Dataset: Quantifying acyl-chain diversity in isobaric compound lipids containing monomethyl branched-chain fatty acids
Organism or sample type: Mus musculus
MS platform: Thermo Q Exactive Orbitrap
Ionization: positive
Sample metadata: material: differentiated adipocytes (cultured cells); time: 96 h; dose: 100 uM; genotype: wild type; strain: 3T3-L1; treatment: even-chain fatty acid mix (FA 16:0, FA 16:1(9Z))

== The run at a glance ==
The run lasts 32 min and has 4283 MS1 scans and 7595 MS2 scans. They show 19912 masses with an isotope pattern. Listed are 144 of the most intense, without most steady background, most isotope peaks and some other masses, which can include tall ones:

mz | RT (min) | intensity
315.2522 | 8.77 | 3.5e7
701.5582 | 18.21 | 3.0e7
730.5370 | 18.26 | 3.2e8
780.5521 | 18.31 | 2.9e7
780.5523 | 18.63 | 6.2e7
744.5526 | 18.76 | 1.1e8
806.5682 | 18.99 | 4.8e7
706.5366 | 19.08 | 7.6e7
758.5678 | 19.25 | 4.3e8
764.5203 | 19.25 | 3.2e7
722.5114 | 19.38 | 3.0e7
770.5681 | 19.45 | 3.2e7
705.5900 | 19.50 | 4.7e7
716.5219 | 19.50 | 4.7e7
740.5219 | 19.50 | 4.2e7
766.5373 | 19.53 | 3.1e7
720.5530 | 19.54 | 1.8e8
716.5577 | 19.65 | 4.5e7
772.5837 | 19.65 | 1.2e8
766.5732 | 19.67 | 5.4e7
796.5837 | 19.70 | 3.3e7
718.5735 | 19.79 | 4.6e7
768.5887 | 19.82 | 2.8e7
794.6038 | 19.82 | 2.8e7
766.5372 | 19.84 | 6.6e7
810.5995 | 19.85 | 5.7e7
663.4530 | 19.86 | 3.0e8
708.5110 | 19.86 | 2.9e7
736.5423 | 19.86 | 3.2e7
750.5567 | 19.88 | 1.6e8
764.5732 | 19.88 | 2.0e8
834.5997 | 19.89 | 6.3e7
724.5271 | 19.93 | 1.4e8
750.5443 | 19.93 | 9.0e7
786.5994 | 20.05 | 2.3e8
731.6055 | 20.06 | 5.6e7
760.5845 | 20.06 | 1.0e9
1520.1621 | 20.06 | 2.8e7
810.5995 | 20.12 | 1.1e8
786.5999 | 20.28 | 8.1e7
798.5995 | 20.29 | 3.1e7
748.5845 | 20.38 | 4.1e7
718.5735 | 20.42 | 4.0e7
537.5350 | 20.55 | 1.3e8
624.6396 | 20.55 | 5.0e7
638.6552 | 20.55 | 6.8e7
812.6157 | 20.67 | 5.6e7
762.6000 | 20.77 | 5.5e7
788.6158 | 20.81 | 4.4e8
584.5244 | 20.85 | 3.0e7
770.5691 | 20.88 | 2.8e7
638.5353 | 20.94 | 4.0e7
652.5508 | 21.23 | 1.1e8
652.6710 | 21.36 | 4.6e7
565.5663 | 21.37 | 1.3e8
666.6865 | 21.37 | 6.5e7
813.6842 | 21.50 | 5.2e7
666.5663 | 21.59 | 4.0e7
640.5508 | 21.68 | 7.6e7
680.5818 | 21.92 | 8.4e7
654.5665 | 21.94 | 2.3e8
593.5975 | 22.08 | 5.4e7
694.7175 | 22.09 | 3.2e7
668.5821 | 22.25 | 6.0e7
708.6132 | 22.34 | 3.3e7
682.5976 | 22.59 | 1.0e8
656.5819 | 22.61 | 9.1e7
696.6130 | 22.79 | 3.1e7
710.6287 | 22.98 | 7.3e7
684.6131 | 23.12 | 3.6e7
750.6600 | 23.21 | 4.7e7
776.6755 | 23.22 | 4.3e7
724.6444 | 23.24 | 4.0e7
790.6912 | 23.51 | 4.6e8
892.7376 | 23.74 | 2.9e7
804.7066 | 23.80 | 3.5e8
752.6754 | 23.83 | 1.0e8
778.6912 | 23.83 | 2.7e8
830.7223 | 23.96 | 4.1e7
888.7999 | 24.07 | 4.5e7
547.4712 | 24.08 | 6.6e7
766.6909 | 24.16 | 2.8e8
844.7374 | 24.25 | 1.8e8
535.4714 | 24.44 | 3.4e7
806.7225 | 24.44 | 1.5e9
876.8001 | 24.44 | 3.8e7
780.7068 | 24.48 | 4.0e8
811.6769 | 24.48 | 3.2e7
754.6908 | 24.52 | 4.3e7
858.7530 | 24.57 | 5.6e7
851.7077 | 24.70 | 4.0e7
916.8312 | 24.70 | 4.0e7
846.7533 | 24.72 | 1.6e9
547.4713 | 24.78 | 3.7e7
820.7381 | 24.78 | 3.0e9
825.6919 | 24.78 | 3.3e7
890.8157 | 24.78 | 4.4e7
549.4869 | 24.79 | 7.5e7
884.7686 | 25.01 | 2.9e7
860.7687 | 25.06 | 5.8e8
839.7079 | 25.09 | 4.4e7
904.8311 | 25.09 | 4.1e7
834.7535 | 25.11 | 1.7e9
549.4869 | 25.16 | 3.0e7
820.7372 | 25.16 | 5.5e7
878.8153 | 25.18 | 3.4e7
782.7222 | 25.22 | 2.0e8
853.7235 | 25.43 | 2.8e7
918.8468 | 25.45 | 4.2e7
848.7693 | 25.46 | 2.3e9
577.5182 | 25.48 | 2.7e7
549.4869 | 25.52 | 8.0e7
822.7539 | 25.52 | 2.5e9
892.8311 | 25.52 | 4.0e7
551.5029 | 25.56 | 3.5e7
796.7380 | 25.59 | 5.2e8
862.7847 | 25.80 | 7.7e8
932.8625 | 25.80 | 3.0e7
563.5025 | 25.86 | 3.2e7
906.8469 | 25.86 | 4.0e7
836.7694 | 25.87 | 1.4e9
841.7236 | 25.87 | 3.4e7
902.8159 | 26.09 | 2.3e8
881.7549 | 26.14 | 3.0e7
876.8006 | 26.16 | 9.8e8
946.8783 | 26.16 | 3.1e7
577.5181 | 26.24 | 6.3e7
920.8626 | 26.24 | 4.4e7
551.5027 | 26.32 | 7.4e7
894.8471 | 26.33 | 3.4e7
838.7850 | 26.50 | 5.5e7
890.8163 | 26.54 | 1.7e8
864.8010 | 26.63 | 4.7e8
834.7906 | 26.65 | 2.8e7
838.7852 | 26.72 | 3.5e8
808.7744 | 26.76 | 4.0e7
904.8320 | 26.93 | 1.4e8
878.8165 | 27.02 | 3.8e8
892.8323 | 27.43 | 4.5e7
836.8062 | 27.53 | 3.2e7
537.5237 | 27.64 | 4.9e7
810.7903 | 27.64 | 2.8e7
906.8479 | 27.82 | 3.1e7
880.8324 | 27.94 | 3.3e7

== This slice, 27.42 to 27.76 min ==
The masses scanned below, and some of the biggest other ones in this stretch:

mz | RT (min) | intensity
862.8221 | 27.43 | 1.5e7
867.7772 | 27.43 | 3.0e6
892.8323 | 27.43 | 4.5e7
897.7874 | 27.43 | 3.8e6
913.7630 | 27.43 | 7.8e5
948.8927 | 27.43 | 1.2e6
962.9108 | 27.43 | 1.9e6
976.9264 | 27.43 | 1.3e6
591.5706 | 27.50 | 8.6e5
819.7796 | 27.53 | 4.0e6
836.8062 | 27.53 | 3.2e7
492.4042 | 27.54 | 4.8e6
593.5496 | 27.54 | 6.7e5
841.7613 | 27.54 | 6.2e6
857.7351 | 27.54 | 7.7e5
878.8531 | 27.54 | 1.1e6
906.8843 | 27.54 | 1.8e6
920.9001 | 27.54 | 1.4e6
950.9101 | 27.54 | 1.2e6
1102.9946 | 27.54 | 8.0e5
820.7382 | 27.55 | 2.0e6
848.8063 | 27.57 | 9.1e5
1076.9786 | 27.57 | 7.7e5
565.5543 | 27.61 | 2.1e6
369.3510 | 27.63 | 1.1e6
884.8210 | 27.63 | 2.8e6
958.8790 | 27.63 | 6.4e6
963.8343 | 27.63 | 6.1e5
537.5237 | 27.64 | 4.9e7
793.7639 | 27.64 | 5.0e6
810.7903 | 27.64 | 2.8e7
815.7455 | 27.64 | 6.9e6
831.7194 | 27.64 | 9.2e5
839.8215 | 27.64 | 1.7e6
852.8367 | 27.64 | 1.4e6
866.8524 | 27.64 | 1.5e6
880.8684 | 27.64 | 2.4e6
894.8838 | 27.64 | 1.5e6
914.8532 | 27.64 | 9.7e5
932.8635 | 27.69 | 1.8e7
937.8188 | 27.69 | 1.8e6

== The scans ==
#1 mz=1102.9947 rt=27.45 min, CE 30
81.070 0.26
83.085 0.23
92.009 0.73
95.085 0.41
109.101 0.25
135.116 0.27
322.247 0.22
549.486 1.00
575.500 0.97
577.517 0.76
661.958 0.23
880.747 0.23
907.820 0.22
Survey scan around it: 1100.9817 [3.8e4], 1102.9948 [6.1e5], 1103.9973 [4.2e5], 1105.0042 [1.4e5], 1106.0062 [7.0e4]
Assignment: Small ions: 135.116 C10H15+, 109.101 C8H13+, 95.085 C7H11+, 83.085 C6H11+, 81.070 C6H9+.

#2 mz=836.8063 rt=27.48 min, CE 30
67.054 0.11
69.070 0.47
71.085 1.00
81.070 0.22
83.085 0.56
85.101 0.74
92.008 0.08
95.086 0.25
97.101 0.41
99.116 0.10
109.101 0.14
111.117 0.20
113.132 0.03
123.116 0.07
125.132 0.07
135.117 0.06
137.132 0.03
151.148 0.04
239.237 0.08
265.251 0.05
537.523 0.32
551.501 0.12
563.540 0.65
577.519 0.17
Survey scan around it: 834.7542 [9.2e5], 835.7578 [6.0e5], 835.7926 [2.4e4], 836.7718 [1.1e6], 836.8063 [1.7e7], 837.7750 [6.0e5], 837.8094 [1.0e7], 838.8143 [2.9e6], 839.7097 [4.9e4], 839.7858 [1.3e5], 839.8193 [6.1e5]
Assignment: Ion C53H106NO5+, likely [M+NH4]+ of C53H102O5; structure open. Class: Glycerolipids.
Fragment ions: 67.054 C5H7+ | 69.070 C5H9+ | 71.085 C5H11+ | 81.070 C6H9+ | 83.085 C6H11+ | 85.101 C6H13+ | 95.086 C7H11+ | 97.101 C7H13+ | 99.116 C7H15+ | 109.101 C8H13+ | 111.117 C8H15+ | 123.116 C9H15+ | 125.132 C9H17+ | 135.117 C10H15+ | 265.251 C18H33O+ | 537.523 C35H69O3+ | 551.501 C35H67O4+ | 563.540 C37H71O3+

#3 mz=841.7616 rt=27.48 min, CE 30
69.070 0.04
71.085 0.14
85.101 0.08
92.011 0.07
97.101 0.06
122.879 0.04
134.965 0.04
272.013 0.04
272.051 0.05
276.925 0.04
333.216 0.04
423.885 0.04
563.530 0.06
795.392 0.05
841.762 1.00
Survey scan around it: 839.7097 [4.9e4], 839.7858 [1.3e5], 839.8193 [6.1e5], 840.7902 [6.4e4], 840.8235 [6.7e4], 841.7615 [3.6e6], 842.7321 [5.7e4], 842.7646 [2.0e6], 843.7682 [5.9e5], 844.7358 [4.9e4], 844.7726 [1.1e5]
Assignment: Comes out with scan 2, and the two masses fit one molecule, C53H102O5, as [M+NH4]+ there and [M+Na]+ here. So this ion is probably C53H102NaO5+.

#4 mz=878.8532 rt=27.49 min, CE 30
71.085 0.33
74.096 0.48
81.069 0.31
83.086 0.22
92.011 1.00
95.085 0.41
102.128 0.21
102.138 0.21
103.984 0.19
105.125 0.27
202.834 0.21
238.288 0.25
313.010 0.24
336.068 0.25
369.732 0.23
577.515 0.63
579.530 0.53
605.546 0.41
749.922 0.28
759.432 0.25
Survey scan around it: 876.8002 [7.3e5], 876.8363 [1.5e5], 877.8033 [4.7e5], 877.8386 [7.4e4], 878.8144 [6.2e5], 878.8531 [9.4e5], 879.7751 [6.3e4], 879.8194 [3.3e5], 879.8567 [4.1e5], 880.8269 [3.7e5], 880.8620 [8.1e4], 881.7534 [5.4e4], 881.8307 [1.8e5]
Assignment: Ion formula probably C56H112NO5+.

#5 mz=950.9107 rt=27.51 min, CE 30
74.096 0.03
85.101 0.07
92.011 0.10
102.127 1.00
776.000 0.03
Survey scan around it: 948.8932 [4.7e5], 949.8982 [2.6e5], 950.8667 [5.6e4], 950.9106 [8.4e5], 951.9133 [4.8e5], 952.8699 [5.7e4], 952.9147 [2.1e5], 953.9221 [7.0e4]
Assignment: Ion formula probably C60H120NO6+.
Fragment ions: 85.101 C6H13+

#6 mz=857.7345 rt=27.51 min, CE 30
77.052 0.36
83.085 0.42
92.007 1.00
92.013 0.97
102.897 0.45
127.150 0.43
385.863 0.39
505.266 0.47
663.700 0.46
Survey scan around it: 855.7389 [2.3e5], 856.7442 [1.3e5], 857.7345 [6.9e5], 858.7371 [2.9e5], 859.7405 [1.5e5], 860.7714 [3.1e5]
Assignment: Appears at about the same time as scan 2, and together they fit one molecule, C53H102O5, as [M+NH4]+ there and [M+K]+ here. The ion is then C53H102KO5+.

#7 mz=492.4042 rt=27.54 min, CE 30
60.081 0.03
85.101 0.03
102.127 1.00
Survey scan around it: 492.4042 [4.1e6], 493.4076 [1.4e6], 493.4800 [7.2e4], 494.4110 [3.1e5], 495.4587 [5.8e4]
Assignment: Ion formula probably C30H54NO4+.

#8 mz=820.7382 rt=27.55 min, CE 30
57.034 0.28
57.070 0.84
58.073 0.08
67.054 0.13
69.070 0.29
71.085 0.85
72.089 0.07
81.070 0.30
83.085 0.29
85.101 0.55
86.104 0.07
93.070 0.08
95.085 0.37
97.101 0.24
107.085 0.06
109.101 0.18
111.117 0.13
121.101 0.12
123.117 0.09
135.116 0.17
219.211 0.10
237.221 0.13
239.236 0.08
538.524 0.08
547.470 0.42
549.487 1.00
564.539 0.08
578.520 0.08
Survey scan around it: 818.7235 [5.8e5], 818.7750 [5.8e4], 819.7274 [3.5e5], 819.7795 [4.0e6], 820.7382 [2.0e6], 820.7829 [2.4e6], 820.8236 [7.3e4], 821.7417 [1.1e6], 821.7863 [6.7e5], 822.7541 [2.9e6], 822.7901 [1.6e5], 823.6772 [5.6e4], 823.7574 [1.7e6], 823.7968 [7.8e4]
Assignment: Ion C51H98NO6+, likely [M+NH4]+ of C51H94O6; structure open. Class: Glycerolipids.
Fragment ions: 57.034 C3H5O+ | 57.070 C4H9+ | 67.054 C5H7+ | 69.070 C5H9+ | 71.085 C5H11+ | 81.070 C6H9+ | 83.085 C6H11+ | 85.101 C6H13+ | 93.070 C7H9+ | 95.085 C7H11+ | 97.101 C7H13+ | 107.085 C8H11+ | 109.101 C8H13+ | 111.117 C8H15+ | 121.101 C9H13+ | 123.117 C9H15+ | 135.116 C10H15+ | 219.211 C16H27+ | 237.221 C16H29O+ | 239.236 C16H31O+ | 547.470 C35H63O4+ | 549.487 C35H65O4+

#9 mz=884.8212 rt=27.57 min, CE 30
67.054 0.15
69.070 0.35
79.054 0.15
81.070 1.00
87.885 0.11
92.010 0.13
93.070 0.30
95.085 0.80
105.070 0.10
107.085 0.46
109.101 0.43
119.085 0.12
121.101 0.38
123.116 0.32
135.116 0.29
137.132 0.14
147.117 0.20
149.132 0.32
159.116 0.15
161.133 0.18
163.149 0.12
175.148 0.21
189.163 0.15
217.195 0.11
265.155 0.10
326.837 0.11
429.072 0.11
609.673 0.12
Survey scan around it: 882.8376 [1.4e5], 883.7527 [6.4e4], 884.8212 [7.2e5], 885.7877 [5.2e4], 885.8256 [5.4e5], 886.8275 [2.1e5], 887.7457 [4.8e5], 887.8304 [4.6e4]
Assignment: Small ions: 159.116 C12H15+, 149.132 C11H17+, 147.117 C11H15+, 137.132 C10H17+, 135.116 C10H15+, 123.116 C9H15+, 121.101 C9H13+, 119.085 C9H11+, 109.101 C8H13+, 107.085 C8H11+, 105.070 C8H9+, 95.085 C7H11+, 93.070 C7H9+, 81.070 C6H9+, 79.054 C6H7+, 69.070 C5H9+, 67.054 C5H7+.

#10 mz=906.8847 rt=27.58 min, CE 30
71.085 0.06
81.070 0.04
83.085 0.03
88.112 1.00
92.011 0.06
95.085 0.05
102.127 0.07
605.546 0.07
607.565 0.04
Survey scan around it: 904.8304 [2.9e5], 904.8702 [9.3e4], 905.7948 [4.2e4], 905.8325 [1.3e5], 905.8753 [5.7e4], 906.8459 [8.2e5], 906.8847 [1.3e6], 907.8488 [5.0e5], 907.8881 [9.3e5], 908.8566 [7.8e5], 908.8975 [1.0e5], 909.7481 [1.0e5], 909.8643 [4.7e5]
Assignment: Small ions: 102.127 C6H16N+, 88.112 C5H14N+, 71.085 C5H11+.

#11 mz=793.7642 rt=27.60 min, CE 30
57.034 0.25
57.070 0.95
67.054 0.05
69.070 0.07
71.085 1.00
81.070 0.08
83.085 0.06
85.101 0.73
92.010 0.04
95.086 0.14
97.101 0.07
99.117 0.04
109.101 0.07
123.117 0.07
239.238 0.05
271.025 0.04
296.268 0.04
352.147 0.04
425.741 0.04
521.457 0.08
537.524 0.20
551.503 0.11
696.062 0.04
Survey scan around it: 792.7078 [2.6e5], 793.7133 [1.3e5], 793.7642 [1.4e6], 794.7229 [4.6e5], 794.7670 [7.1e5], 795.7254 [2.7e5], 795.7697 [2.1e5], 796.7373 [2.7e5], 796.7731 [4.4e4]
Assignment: Ion C51H101O5+, likely [M+H]+ of C51H100O5; structure open. Class: Glycerolipids.
Fragment ions: 57.034 C3H5O+ | 57.070 C4H9+ | 67.054 C5H7+ | 69.070 C5H9+ | 71.085 C5H11+ | 81.070 C6H9+ | 83.085 C6H11+ | 85.101 C6H13+ | 95.086 C7H11+ | 97.101 C7H13+ | 99.117 C7H15+ | 109.101 C8H13+ | 123.117 C9H15+ | 537.524 C35H69O3+ | 551.503 C35H67O4+

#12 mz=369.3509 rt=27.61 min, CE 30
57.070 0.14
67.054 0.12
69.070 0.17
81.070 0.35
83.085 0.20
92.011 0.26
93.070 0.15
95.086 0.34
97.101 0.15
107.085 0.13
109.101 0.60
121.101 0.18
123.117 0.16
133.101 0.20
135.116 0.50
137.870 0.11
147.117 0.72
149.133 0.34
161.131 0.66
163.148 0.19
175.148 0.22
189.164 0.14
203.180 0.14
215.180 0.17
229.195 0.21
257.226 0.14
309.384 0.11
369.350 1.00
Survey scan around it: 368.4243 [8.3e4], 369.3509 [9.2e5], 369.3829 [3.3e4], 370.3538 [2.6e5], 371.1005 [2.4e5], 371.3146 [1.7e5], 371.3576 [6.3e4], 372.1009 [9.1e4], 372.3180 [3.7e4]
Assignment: Ion formula C27H45+; adduct and structure open. Class: Steroids and steroid derivatives.
Fragment ions: 57.070 C4H9+ | 67.054 C5H7+ | 69.070 C5H9+ | 81.070 C6H9+ | 83.085 C6H11+ | 93.070 C7H9+ | 95.086 C7H11+ | 97.101 C7H13+ | 107.085 C8H11+ | 109.101 C8H13+ | 121.101 C9H13+ | 123.117 C9H15+ | 133.101 C10H13+ | 135.116 C10H15+ | 147.117 C11H15+ | 161.131 C12H17+ | 163.148 C12H19+ | 175.148 C13H19+ | 189.164 C14H21+ | 203.180 C15H23+ | 215.180 C16H23+ | 229.195 C17H25+ | 257.226 C19H29+ | 369.350 C27H45+ (precursor)

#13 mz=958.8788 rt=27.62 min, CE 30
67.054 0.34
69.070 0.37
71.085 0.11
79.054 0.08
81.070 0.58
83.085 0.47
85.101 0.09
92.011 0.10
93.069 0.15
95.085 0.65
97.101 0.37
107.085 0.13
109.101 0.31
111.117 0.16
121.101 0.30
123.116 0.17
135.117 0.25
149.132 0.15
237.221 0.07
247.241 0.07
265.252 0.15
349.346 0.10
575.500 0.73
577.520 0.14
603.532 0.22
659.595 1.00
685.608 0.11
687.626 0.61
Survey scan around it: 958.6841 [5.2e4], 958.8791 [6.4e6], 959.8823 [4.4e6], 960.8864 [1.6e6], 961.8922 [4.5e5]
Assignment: [M+NH4]+ of TG 58:3, C61H112O6 (rule-based lipid annotation).
Fragment ions: 67.054 C5H7+ | 69.070 C5H9+ | 71.085 C5H11+ | 79.054 C6H7+ | 81.070 C6H9+ | 83.085 C6H11+ | 85.101 C6H13+ | 93.069 C7H9+ | 95.085 C7H11+ | 97.101 C7H13+ | 107.085 C8H11+ | 109.101 C8H13+ | 111.117 C8H15+ | 121.101 C9H13+ | 123.116 C9H15+ | 135.117 C10H15+ | 149.132 C11H17+ | 237.221 C16H29O+ | 247.241 C18H31+ | 265.252 C18H33O+ | 349.346 C24H45O+ | 603.532 C39H71O4+ | 659.595 C43H79O4+ | 687.626 C45H83O4+

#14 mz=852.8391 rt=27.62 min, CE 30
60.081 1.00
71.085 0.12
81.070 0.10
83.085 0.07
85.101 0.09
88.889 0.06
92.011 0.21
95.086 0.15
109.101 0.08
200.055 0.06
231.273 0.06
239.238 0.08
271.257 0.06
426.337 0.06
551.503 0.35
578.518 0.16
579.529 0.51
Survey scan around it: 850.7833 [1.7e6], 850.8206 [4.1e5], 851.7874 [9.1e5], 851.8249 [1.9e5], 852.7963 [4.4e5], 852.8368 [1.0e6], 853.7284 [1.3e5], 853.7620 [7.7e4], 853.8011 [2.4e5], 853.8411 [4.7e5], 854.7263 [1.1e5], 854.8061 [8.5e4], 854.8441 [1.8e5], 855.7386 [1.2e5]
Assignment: Ion formula probably C54H110NO5+.
Fragment ions: 71.085 C5H11+ | 81.070 C6H9+ | 83.085 C6H11+ | 85.101 C6H13+ | 95.086 C7H11+ | 109.101 C8H13+

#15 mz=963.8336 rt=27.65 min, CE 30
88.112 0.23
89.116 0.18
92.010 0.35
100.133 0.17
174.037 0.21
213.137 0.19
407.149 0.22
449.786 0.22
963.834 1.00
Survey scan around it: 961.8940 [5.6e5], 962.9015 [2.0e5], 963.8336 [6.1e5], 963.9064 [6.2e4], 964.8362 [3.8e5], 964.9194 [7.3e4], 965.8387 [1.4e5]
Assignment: Comes out with scan 13, and together they fit one molecule, C61H112O6, as [M+NH4]+ there and [M+Na]+ here. That would make the ion C61H112NaO6+.

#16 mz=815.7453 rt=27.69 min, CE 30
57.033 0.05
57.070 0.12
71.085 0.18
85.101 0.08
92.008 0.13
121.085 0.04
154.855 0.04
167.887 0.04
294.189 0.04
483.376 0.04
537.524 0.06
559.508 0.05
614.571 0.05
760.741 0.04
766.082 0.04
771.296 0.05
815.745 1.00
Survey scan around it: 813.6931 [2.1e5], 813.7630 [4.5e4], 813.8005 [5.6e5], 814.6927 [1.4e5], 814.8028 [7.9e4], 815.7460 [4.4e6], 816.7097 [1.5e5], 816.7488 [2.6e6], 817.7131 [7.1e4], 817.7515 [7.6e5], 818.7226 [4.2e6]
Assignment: Elutes with scan 11, and together they fit one molecule, C51H100O5, as [M+H]+ there and [M+Na]+ here. So this ion is probably C51H100NaO5+.
Fragment ions: 57.033 C3H5O+ | 57.070 C4H9+ | 71.085 C5H11+ | 85.101 C6H13+ | 121.085 C5H13O3+ | 537.524 C35H69O3+ | 815.745 C51H100NaO5+ (precursor)

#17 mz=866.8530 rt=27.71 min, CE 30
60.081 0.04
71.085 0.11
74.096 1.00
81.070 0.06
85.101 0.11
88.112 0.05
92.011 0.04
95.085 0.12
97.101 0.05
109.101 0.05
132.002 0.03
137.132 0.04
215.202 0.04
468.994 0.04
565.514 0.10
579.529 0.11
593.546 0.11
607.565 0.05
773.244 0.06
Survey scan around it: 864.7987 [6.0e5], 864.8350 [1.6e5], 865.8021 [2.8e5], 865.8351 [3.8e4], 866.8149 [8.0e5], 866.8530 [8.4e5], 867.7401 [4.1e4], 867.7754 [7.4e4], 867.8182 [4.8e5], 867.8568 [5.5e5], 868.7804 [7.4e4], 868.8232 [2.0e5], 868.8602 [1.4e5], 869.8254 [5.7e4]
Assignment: Small ions: 109.101 C8H13+, 95.085 C7H11+, 85.101 C6H13+, 81.070 C6H9+, 74.096 C4H12N+, 71.085 C5H11+.

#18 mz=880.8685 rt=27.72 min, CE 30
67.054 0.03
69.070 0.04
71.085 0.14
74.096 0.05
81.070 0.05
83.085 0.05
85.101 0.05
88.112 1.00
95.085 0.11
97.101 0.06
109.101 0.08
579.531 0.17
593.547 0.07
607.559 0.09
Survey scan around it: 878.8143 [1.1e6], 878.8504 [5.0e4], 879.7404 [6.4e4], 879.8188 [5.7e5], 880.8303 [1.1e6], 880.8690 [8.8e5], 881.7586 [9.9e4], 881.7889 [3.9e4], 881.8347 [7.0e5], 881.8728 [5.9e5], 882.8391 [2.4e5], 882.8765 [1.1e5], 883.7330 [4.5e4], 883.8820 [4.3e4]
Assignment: Ion formula probably C56H114NO5+. The spectrum may be mixed.
Fragment ions: 71.085 C5H11+ | 81.070 C6H9+ | 83.085 C6H11+ | 85.101 C6H13+ | 95.085 C7H11+ | 97.101 C7H13+ | 109.101 C8H13+

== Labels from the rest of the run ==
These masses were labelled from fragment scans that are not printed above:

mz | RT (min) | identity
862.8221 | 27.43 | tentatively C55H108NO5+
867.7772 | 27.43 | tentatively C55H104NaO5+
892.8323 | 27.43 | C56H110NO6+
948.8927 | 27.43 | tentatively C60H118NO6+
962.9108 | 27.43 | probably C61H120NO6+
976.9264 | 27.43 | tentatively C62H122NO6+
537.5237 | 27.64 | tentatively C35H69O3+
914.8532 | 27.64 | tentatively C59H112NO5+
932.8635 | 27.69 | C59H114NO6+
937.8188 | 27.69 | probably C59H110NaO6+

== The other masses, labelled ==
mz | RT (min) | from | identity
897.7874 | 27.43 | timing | probably [M+Na]+ of the molecule that gives 892.8323 (C56H106O6)
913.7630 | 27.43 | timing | probably [M+K]+ of the molecule that gives 892.8323 (C56H106O6)
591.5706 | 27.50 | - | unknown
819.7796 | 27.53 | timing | probably [M+H]+ of the molecule that gives 836.8062 (C53H102O5)
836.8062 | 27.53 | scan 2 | probably C53H102O5 [M+NH4]+
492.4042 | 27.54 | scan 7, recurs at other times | tentatively C30H54NO4+ (perhaps background, or a peak's tail)
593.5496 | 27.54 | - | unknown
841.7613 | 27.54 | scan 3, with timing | probably [M+Na]+ of the molecule that gives 836.8062 (C53H102O5)
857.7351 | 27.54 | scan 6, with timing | probably [M+K]+ of the molecule that gives 836.8062 (C53H102O5)
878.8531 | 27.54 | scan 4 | tentatively C56H112NO5+
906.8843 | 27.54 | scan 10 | unknown
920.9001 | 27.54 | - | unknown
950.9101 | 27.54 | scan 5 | tentatively C60H120NO6+
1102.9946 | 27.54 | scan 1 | unknown
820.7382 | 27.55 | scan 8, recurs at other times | probably C51H94O6 [M+NH4]+ (perhaps background, or a peak's tail)
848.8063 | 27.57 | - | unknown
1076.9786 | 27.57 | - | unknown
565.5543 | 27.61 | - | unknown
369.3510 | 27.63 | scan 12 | C27H45+
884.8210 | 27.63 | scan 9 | unknown
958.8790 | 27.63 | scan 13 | TG 58:3, C61H112O6 [M+NH4]+
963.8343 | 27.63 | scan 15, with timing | probably [M+Na]+ of the molecule that gives 958.8790 (TG 58:3)
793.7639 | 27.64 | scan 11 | probably C51H100O5 [M+H]+
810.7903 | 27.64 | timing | probably [M+NH4]+ of the molecule that gives 793.7639 (C51H100O5)
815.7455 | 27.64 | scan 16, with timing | probably [M+Na]+ of the molecule that gives 793.7639 (C51H100O5)
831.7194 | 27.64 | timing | probably [M+K]+ of the molecule that gives 793.7639 (C51H100O5)
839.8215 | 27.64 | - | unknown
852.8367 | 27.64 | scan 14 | tentatively C54H110NO5+
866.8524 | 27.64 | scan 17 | unknown
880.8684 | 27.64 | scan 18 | tentatively C56H114NO5+ (the spectrum may be mixed)
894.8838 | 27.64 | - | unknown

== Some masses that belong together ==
- At 27.43 min, 3 masses probably come from one molecule, C56H106O6: 892.8323 [M+NH4]+, 897.7874 [M+Na]+ and 913.7630 [M+K]+.
- At 27.53 min, 4 masses probably come from one molecule, C53H102O5: 836.8062 [M+NH4]+, 819.7796 [M+H]+, 841.7613 [M+Na]+ and 857.7351 [M+K]+.
- At 27.63 min, 2 masses probably come from one molecule, TG 58:3 (C61H112O6): 958.8790 [M+NH4]+ and 963.8343 [M+Na]+.
- At 27.64 min, 4 masses probably come from one molecule, C51H100O5: 793.7639 [M+H]+, 815.7455 [M+Na]+, 810.7903 [M+NH4]+ and 831.7194 [M+K]+.